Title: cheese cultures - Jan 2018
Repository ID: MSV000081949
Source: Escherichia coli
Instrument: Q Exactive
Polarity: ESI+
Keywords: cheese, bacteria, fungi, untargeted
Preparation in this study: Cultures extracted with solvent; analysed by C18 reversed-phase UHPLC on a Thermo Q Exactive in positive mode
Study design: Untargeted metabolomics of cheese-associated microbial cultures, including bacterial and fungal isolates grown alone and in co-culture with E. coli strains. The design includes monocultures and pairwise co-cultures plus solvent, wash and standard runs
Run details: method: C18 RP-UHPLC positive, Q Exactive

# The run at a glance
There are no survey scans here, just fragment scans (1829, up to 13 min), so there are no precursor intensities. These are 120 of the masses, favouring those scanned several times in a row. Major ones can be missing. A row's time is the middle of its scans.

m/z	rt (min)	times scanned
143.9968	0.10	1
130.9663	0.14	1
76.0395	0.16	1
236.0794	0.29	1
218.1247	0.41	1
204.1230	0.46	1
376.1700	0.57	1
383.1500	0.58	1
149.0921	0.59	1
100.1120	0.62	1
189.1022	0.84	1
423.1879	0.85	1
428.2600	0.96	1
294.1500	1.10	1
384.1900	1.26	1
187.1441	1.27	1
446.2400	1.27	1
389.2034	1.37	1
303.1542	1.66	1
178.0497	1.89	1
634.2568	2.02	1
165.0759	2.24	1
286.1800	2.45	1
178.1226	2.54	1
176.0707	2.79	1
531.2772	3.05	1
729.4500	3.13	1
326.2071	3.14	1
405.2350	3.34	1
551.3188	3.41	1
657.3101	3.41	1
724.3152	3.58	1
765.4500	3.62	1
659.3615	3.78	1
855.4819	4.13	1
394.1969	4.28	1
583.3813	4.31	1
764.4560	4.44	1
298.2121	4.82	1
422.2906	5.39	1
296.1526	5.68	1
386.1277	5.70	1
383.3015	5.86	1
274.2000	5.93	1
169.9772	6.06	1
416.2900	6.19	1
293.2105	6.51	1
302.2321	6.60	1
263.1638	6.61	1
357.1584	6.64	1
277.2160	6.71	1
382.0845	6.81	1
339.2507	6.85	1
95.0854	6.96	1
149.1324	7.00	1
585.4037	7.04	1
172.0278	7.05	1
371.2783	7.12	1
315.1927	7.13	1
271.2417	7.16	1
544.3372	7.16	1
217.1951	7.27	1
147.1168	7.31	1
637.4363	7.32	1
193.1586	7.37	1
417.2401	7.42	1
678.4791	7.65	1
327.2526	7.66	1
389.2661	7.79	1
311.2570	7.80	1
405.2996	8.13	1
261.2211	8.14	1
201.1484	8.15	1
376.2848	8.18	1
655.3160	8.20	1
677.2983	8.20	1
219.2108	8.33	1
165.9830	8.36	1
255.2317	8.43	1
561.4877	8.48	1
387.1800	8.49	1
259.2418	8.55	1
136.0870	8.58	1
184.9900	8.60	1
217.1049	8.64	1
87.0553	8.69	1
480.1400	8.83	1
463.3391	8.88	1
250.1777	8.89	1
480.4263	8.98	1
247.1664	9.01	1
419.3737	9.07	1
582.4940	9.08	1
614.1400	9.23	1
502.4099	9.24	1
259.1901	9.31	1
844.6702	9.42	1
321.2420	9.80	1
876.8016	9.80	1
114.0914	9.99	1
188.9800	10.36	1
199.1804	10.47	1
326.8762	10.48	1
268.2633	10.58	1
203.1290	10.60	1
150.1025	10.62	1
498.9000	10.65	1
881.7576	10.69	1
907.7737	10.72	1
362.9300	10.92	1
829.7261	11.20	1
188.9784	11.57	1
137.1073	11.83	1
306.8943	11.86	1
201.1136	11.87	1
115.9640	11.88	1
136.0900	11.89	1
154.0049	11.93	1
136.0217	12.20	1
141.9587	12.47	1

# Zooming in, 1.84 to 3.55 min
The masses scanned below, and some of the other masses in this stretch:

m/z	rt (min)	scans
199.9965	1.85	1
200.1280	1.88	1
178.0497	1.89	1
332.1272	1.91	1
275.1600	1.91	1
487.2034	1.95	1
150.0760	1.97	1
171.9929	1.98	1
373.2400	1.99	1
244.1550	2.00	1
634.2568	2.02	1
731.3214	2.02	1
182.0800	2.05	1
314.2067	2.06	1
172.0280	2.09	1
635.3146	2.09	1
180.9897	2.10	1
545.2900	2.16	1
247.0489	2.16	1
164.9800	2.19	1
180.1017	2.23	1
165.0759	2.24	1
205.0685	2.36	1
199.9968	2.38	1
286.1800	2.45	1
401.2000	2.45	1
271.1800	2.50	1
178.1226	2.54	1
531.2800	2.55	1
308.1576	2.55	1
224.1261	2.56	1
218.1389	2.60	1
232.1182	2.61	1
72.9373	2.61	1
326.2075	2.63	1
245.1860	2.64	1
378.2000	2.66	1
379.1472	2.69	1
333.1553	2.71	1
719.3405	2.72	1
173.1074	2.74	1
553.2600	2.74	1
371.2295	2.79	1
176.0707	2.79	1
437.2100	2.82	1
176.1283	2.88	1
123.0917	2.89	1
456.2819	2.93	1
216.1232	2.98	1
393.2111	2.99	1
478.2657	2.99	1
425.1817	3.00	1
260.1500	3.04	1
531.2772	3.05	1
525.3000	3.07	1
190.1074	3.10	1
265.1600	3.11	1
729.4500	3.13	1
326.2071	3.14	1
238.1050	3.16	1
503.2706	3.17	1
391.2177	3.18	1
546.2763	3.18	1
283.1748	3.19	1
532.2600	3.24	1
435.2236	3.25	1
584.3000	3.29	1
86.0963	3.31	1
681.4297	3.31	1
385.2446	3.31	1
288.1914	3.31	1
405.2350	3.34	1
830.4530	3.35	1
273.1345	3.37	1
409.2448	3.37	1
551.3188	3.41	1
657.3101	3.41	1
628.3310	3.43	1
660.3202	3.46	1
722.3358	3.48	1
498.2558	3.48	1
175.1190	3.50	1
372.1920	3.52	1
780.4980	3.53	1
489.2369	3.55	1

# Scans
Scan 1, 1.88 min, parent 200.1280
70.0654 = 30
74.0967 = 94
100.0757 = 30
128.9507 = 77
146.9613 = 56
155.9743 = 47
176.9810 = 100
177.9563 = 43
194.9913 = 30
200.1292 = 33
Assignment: Tentative composition C10H18NO3+. The call may need more than this one scan. Much of the strong signal is not assigned to this ion.

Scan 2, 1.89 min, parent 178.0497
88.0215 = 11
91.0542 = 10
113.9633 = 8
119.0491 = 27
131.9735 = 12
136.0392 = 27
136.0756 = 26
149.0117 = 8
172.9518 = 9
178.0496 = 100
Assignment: Losses from the precursor: C2H2O to 136.0392. The ion is C9H8NO3+.

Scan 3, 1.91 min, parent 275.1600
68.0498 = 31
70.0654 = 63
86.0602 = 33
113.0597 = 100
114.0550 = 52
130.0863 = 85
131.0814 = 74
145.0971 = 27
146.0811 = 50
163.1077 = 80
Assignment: C12H23N2O5+; most likely C12H22N2O5 as [M+H]+. No structure assigned. Estimated probability 0.98. Class: Carboxylic acids and derivatives.
Chance of each structure for C12H22N2O5 [M+H]+: COC(=O)C(N)CCCN(O)C(=O)C=C(C)CCO (in silico) 19% | none of these 81%

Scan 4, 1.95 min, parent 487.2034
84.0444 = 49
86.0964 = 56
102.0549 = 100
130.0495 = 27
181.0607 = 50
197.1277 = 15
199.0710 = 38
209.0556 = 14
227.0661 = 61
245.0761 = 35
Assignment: Tentative composition C20H31N4O10+. This ion alone may not settle the call. Estimated probability 0.61.

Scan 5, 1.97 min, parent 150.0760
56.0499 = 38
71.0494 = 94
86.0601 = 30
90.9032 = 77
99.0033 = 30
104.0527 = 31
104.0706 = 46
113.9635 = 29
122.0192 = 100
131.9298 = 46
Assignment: Losses from the precursor: CH2O2 to 104.0706, CH2O2 + H2O to 86.0601. C5H12NO4+; most likely C5H11NO4 as [M+H]+. No structure assigned.

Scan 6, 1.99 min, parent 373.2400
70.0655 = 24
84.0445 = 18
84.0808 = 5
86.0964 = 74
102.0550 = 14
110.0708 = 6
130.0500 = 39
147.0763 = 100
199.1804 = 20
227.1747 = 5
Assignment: Small ions: 147.0763 C5H11N2O3+, 130.0500 C5H8NO3+, 86.0964 C5H12N+, 84.0445 C4H6NO+, 70.0655 C4H8N+. Possible markers: 86.0964 (leucine or isoleucine immonium), 84.0445 (glutamate or glutamine fragment), 70.0655 (proline immonium). Formula: undetermined. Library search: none.

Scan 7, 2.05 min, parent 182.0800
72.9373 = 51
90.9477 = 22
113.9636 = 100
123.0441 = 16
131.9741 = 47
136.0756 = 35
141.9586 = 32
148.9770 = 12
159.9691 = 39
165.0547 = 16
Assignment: Losses from the precursor: NH3 to 165.0547, CH2O2 to 136.0756. Small ions: 136.0756 C8H10NO+, 123.0441 C7H7O2+. Possible markers: 136.0756 (tyrosine immonium). Formula: undetermined. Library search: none.

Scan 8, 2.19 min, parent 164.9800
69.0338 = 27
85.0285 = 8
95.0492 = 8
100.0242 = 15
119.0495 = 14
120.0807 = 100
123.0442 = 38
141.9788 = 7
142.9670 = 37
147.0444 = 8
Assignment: Formula: undetermined. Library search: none.

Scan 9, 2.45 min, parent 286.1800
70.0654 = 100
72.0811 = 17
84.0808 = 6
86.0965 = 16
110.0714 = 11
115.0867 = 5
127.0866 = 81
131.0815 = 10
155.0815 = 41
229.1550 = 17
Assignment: Small ions: 110.0714 C5H8N3+, 86.0965 C5H12N+, 84.0808 C5H10N+, 72.0811 C4H10N+, 70.0654 C4H8N+. Possible markers: 86.0965 (leucine or isoleucine immonium), 70.0654 (proline immonium). Formula: undetermined. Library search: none.

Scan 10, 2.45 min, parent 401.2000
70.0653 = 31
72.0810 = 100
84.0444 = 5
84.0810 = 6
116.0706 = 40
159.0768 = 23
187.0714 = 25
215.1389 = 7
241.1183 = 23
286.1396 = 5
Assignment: Small ions: 159.0768 C6H11N2O3+, 116.0706 C5H10NO2+, 84.0810 C5H10N+, 72.0810 C4H10N+, 70.0653 C4H8N+. Possible markers: 70.0653 (proline immonium). Formula: undetermined. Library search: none.

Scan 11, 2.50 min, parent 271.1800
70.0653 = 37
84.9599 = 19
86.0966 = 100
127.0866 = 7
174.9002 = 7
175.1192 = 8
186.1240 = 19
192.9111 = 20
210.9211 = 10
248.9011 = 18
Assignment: Small ions: 127.0866 C6H11N2O+, 86.0966 C5H12N+, 70.0653 C4H8N+. Possible markers: 86.0966 (leucine or isoleucine immonium), 70.0653 (proline immonium). Tentative formulas, best first: C17H23N2O+ 0.14. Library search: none.

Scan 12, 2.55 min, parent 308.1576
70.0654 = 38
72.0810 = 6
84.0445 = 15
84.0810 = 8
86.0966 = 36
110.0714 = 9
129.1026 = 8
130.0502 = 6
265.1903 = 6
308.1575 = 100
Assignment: C13H23N3NaO4+; most likely C13H23N3O4 as [M+Na]+. No structure assigned. This ion alone may not settle the call. Estimated probability 0.85.

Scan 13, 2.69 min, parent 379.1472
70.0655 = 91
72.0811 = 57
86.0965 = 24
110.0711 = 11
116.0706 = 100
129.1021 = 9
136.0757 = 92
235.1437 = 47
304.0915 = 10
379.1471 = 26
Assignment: Small ions: 136.0757 C8H10NO+, 116.0706 C5H10NO2+, 86.0965 C5H12N+, 72.0811 C4H10N+, 70.0655 C4H8N+. Possible markers: 136.0757 (tyrosine immonium), 86.0965 (leucine or isoleucine immonium), 70.0655 (proline immonium). Tentative formulas, best first: C16H24N2NaO7+ 0.24; C14H27N4O4S2+ 0.10. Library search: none.

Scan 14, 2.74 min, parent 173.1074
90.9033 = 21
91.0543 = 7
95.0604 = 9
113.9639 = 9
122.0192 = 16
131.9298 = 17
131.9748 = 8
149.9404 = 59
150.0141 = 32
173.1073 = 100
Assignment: Losses from the precursor: C6H6 to 95.0604. Tentative composition C11H13N2+. The call may need more than this one scan. Much of the strong signal is not assigned to this ion.

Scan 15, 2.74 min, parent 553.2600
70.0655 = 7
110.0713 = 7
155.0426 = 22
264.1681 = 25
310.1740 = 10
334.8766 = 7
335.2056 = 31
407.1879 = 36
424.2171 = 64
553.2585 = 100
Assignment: Losses from the precursor: C5H7NO3 to 424.2171. Small ions: 110.0713 C5H8N3+, 70.0655 C4H8N+. Formula: undetermined. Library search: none.

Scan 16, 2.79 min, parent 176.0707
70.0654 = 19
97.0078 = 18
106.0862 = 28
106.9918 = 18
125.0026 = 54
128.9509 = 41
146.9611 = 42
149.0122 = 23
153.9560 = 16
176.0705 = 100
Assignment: Tentative composition C10H10NO2+. Much of the strong signal is not assigned to this ion.

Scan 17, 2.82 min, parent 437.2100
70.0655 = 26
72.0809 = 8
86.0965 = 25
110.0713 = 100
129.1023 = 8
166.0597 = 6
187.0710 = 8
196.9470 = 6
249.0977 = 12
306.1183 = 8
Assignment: Small ions: 129.1023 C6H13N2O+, 110.0713 C5H8N3+, 86.0965 C5H12N+, 72.0809 C4H10N+, 70.0655 C4H8N+. Possible markers: 110.0713 (histidine immonium), 86.0965 (leucine or isoleucine immonium), 70.0655 (proline immonium). Formula: undetermined. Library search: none.

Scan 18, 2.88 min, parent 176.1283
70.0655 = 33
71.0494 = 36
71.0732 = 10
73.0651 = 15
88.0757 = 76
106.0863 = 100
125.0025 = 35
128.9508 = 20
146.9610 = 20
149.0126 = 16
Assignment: C8H18NO3+; most likely C8H17NO3 as [M+H]+. No structure assigned. Estimated probability 0.83.

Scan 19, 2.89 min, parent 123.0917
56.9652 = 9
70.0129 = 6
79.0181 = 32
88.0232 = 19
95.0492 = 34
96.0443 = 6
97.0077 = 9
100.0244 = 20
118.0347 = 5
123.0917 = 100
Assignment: Tentative composition C7H11N2+. The call may need more than this one scan.

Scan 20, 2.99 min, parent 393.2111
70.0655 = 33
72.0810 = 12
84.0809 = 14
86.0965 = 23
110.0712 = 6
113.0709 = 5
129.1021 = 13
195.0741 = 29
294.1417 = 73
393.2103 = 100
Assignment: C17H30N4NaO5+; most likely C17H30N4O5 as [M+Na]+. No structure assigned. Estimated probability 0.90.
Chance of each structure for C17H30N4O5 [M+Na]+: CC(C)C(NC(=O)C(NC(=O)C1CCCN1C(=O)CN)C(C)C)C(=O)O (in silico) 6% | CC(C)C(NC(=O)C(NC(=O)CNC(=O)C1CCCN1)C(C)C)C(=O)O (in silico) 6% | CC(C)C(N)C(=O)N1CCCC1C(=O)NCC(=O)NC(C(=O)O)C(C)C 6% | none of these 82%

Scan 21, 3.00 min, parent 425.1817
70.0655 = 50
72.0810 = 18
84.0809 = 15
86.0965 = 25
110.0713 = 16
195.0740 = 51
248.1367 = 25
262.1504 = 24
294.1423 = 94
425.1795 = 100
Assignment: Small ions: 110.0713 C5H8N3+, 86.0965 C5H12N+, 84.0809 C5H10N+, 72.0810 C4H10N+, 70.0655 C4H8N+. Possible markers: 110.0713 (histidine immonium), 86.0965 (leucine or isoleucine immonium), 84.0809 (lysine or pipecolate immonium). Formula: undetermined. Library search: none.

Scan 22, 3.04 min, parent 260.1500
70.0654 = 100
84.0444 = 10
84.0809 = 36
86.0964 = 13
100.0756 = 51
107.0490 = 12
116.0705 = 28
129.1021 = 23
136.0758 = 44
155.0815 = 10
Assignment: Small ions: 129.1021 C6H13N2O+, 116.0705 C5H10NO2+, 100.0756 C5H10NO+, 84.0809 C5H10N+, 70.0654 C4H8N+. Possible markers: 84.0809 (lysine or pipecolate immonium), 70.0654 (proline immonium). Tentative formulas, best first: C12H22NO5+ 0.15. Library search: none.

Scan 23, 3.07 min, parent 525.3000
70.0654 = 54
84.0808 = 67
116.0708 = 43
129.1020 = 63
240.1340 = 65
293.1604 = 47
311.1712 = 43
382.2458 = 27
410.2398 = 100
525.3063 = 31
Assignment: Small ions: 129.1020 C6H13N2O+, 116.0708 C5H10NO2+, 84.0808 C5H10N+, 70.0654 C4H8N+. Possible markers: 84.0808 (lysine or pipecolate immonium), 70.0654 (proline immonium). Formula: undetermined. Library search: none.

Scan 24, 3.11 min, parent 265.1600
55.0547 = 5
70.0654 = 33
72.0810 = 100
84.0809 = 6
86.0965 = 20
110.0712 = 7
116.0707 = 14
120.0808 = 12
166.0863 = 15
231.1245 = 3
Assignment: Tentative composition C11H25N2O3S+. Estimated probability 0.57.

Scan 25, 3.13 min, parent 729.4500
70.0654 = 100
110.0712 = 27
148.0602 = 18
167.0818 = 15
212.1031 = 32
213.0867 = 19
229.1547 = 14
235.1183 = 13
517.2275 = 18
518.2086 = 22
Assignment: Small ions: 167.0818 C8H11N2O2+, 110.0712 C5H8N3+, 70.0654 C4H8N+. Possible markers: 110.0712 (histidine immonium), 70.0654 (proline immonium). Formula: undetermined. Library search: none.

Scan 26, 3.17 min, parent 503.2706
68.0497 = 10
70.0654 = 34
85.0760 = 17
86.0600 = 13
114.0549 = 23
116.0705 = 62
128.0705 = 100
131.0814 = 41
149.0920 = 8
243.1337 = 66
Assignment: [M+H]+ of C22H38N4O9; best candidate, uncertain: CC(=CC(=O)N(O)CCCC(N)C(=O)OCCC(C)=CC(=O)N(O)CCCC(N)C(=O)O)CCO. Estimated probability 0.52. Class: Carboxylic acids and derivatives.
Chance of each structure for C22H38N4O9 [M+H]+: CC(=CC(=O)N(O)CCCC(N)C(=O)OCCC(C)=CC(=O)N(O)CCCC(N)C(=O)O)CCO 52% | CC(=CC(=O)N(O)CCCC(N)C(=O)NC(CCCN(O)C(=O)C=C(C)CCO)C(=O)O)CCO (in silico) 3% | none of these 45%

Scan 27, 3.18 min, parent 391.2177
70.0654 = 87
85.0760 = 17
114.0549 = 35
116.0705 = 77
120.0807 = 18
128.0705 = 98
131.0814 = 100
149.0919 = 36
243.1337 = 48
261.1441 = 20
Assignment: Small ions: 149.0919 C5H13N2O3+, 131.0814 C5H11N2O2+, 128.0705 C6H10NO2+, 116.0705 C5H10NO2+, 70.0654 C4H8N+. Possible markers: 70.0654 (proline immonium). Formula: undetermined. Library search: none.

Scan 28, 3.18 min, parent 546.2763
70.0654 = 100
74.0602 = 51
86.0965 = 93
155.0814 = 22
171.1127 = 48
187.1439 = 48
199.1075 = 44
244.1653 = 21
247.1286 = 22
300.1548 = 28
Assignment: C23H40N5O10+; most likely C23H39N5O10 as [M+H]+. No structure assigned. Estimated probability 0.99.

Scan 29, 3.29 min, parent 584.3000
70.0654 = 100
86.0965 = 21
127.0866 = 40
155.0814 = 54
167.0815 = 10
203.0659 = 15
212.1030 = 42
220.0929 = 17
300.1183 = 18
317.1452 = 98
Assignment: Small ions: 167.0815 C8H11N2O2+, 155.0814 C7H11N2O2+, 127.0866 C6H11N2O+, 86.0965 C5H12N+, 70.0654 C4H8N+. Possible markers: 86.0965 (leucine or isoleucine immonium), 70.0654 (proline immonium). Formula: undetermined. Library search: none.

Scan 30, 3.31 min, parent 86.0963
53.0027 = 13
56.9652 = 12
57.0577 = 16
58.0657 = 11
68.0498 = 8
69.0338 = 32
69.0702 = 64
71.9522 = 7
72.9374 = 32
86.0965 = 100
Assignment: Losses from the precursor: NH3 to 69.0702, C2H4 to 58.0657. The ion is C5H12N+. May be an in-source fragment.

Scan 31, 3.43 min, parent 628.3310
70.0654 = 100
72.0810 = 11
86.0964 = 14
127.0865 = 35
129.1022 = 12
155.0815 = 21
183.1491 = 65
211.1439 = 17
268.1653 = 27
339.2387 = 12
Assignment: Small ions: 155.0815 C7H11N2O2+, 129.1022 C6H13N2O+, 127.0865 C6H11N2O+, 86.0964 C5H12N+, 70.0654 C4H8N+. Possible markers: 70.0654 (proline immonium). Formula: undetermined. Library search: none.

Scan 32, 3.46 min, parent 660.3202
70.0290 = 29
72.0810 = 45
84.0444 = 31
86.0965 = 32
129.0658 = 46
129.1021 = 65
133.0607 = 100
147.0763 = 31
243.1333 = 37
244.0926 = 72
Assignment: C27H46N7O12+; most likely C27H45N7O12 as [M+H]+. No structure assigned. Estimated probability 0.75.

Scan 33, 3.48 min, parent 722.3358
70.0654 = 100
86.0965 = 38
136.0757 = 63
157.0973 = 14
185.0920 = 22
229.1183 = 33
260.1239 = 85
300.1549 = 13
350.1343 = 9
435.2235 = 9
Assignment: Small ions: 157.0973 C7H13N2O2+, 136.0757 C8H10NO+, 86.0965 C5H12N+, 70.0654 C4H8N+. Possible markers: 136.0757 (tyrosine immonium), 86.0965 (leucine or isoleucine immonium), 70.0654 (proline immonium). Formula: undetermined. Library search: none.

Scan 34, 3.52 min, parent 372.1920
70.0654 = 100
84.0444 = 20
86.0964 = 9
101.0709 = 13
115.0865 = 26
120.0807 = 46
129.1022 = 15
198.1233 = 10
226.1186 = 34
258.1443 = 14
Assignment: C20H26N3O4+; most likely C20H25N3O4 as [M+H]+. No structure assigned. Estimated probability 0.76.

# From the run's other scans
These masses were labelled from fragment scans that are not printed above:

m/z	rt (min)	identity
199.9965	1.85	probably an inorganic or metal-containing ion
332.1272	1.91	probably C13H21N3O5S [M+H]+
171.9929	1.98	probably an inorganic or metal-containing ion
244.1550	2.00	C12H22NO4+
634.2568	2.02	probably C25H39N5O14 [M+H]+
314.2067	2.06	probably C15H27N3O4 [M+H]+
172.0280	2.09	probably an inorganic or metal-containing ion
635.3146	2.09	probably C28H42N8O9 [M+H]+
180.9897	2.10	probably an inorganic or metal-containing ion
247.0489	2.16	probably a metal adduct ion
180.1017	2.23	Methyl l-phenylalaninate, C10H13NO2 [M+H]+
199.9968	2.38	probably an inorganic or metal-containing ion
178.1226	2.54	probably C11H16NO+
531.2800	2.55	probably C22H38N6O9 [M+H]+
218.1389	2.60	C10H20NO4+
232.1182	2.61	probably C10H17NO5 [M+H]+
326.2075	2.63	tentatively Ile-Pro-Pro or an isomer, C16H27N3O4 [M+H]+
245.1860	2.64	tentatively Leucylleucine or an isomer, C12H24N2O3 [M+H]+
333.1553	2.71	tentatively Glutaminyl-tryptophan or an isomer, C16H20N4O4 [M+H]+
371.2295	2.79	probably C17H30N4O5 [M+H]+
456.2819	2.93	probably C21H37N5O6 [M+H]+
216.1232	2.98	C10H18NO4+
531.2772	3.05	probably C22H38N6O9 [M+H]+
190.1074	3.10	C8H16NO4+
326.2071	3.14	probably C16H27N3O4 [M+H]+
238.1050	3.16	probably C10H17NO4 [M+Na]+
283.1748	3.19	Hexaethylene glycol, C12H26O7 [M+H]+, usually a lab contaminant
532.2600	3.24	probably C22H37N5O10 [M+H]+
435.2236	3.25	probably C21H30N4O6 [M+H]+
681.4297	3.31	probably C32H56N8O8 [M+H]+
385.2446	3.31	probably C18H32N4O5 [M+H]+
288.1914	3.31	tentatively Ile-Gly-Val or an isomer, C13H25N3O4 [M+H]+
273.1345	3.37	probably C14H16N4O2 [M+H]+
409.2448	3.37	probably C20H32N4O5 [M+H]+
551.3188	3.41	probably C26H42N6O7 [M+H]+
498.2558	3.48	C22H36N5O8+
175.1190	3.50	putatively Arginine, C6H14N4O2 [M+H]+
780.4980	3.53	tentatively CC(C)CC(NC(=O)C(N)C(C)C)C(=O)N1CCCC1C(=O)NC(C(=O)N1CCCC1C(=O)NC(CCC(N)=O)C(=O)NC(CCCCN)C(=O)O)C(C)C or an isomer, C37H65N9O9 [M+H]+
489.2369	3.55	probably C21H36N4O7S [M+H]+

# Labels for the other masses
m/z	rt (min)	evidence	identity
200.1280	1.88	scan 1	tentatively C10H18NO3+ (the spectrum may be mixed)
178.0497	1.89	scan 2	probably C9H8NO3+
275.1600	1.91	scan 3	probably C12H22N2O5 [M+H]+
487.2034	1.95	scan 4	tentatively C20H31N4O10+
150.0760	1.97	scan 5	probably C5H11NO4 [M+H]+
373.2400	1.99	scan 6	no label
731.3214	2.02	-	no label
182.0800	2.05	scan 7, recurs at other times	no label (perhaps background, or a peak's tail)
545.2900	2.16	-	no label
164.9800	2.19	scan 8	no label
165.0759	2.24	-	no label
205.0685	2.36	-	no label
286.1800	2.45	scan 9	no label
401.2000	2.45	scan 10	no label
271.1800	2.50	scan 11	no label
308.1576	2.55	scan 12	probably C13H23N3O4 [M+Na]+
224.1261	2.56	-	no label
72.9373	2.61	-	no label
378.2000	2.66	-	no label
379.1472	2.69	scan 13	no label
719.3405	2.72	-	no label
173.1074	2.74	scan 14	tentatively C11H13N2+ (the spectrum may be mixed)
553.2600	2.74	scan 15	no label
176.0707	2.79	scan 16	tentatively C10H10NO2+ (the spectrum may be mixed)
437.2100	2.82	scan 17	no label
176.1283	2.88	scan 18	probably C8H17NO3 [M+H]+
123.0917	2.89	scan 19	tentatively C7H11N2+
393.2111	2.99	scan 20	probably C17H30N4O5 [M+Na]+
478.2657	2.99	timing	probably [M+Na]+ of the molecule that gives 456.2819 (C21H37N5O6)
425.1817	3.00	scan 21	no label
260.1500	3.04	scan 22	no label
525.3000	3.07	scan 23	no label
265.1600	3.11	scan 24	tentatively C11H25N2O3S+
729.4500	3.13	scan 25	no label
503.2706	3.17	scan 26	tentatively CC(=CC(=O)N(O)CCCC(N)C(=O)OCCC(C)=CC(=O)N(O)CCCC(N)C(=O)O)CCO, C22H38N4O9 [M+H]+
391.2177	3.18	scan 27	no label
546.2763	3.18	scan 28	probably C23H39N5O10 [M+H]+
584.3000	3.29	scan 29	no label
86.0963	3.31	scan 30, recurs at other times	probably C5H12N+ (perhaps background, or a peak's tail)
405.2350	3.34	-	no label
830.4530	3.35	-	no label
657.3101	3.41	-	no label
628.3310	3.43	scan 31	no label
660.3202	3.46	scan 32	probably C27H45N7O12 [M+H]+
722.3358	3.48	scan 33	no label
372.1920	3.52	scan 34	probably C20H25N3O4 [M+H]+

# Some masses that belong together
- At 2.93 min, 2 masses probably come from one molecule, C21H37N5O6: 456.2819 [M+H]+ and 478.2657 [M+Na]+.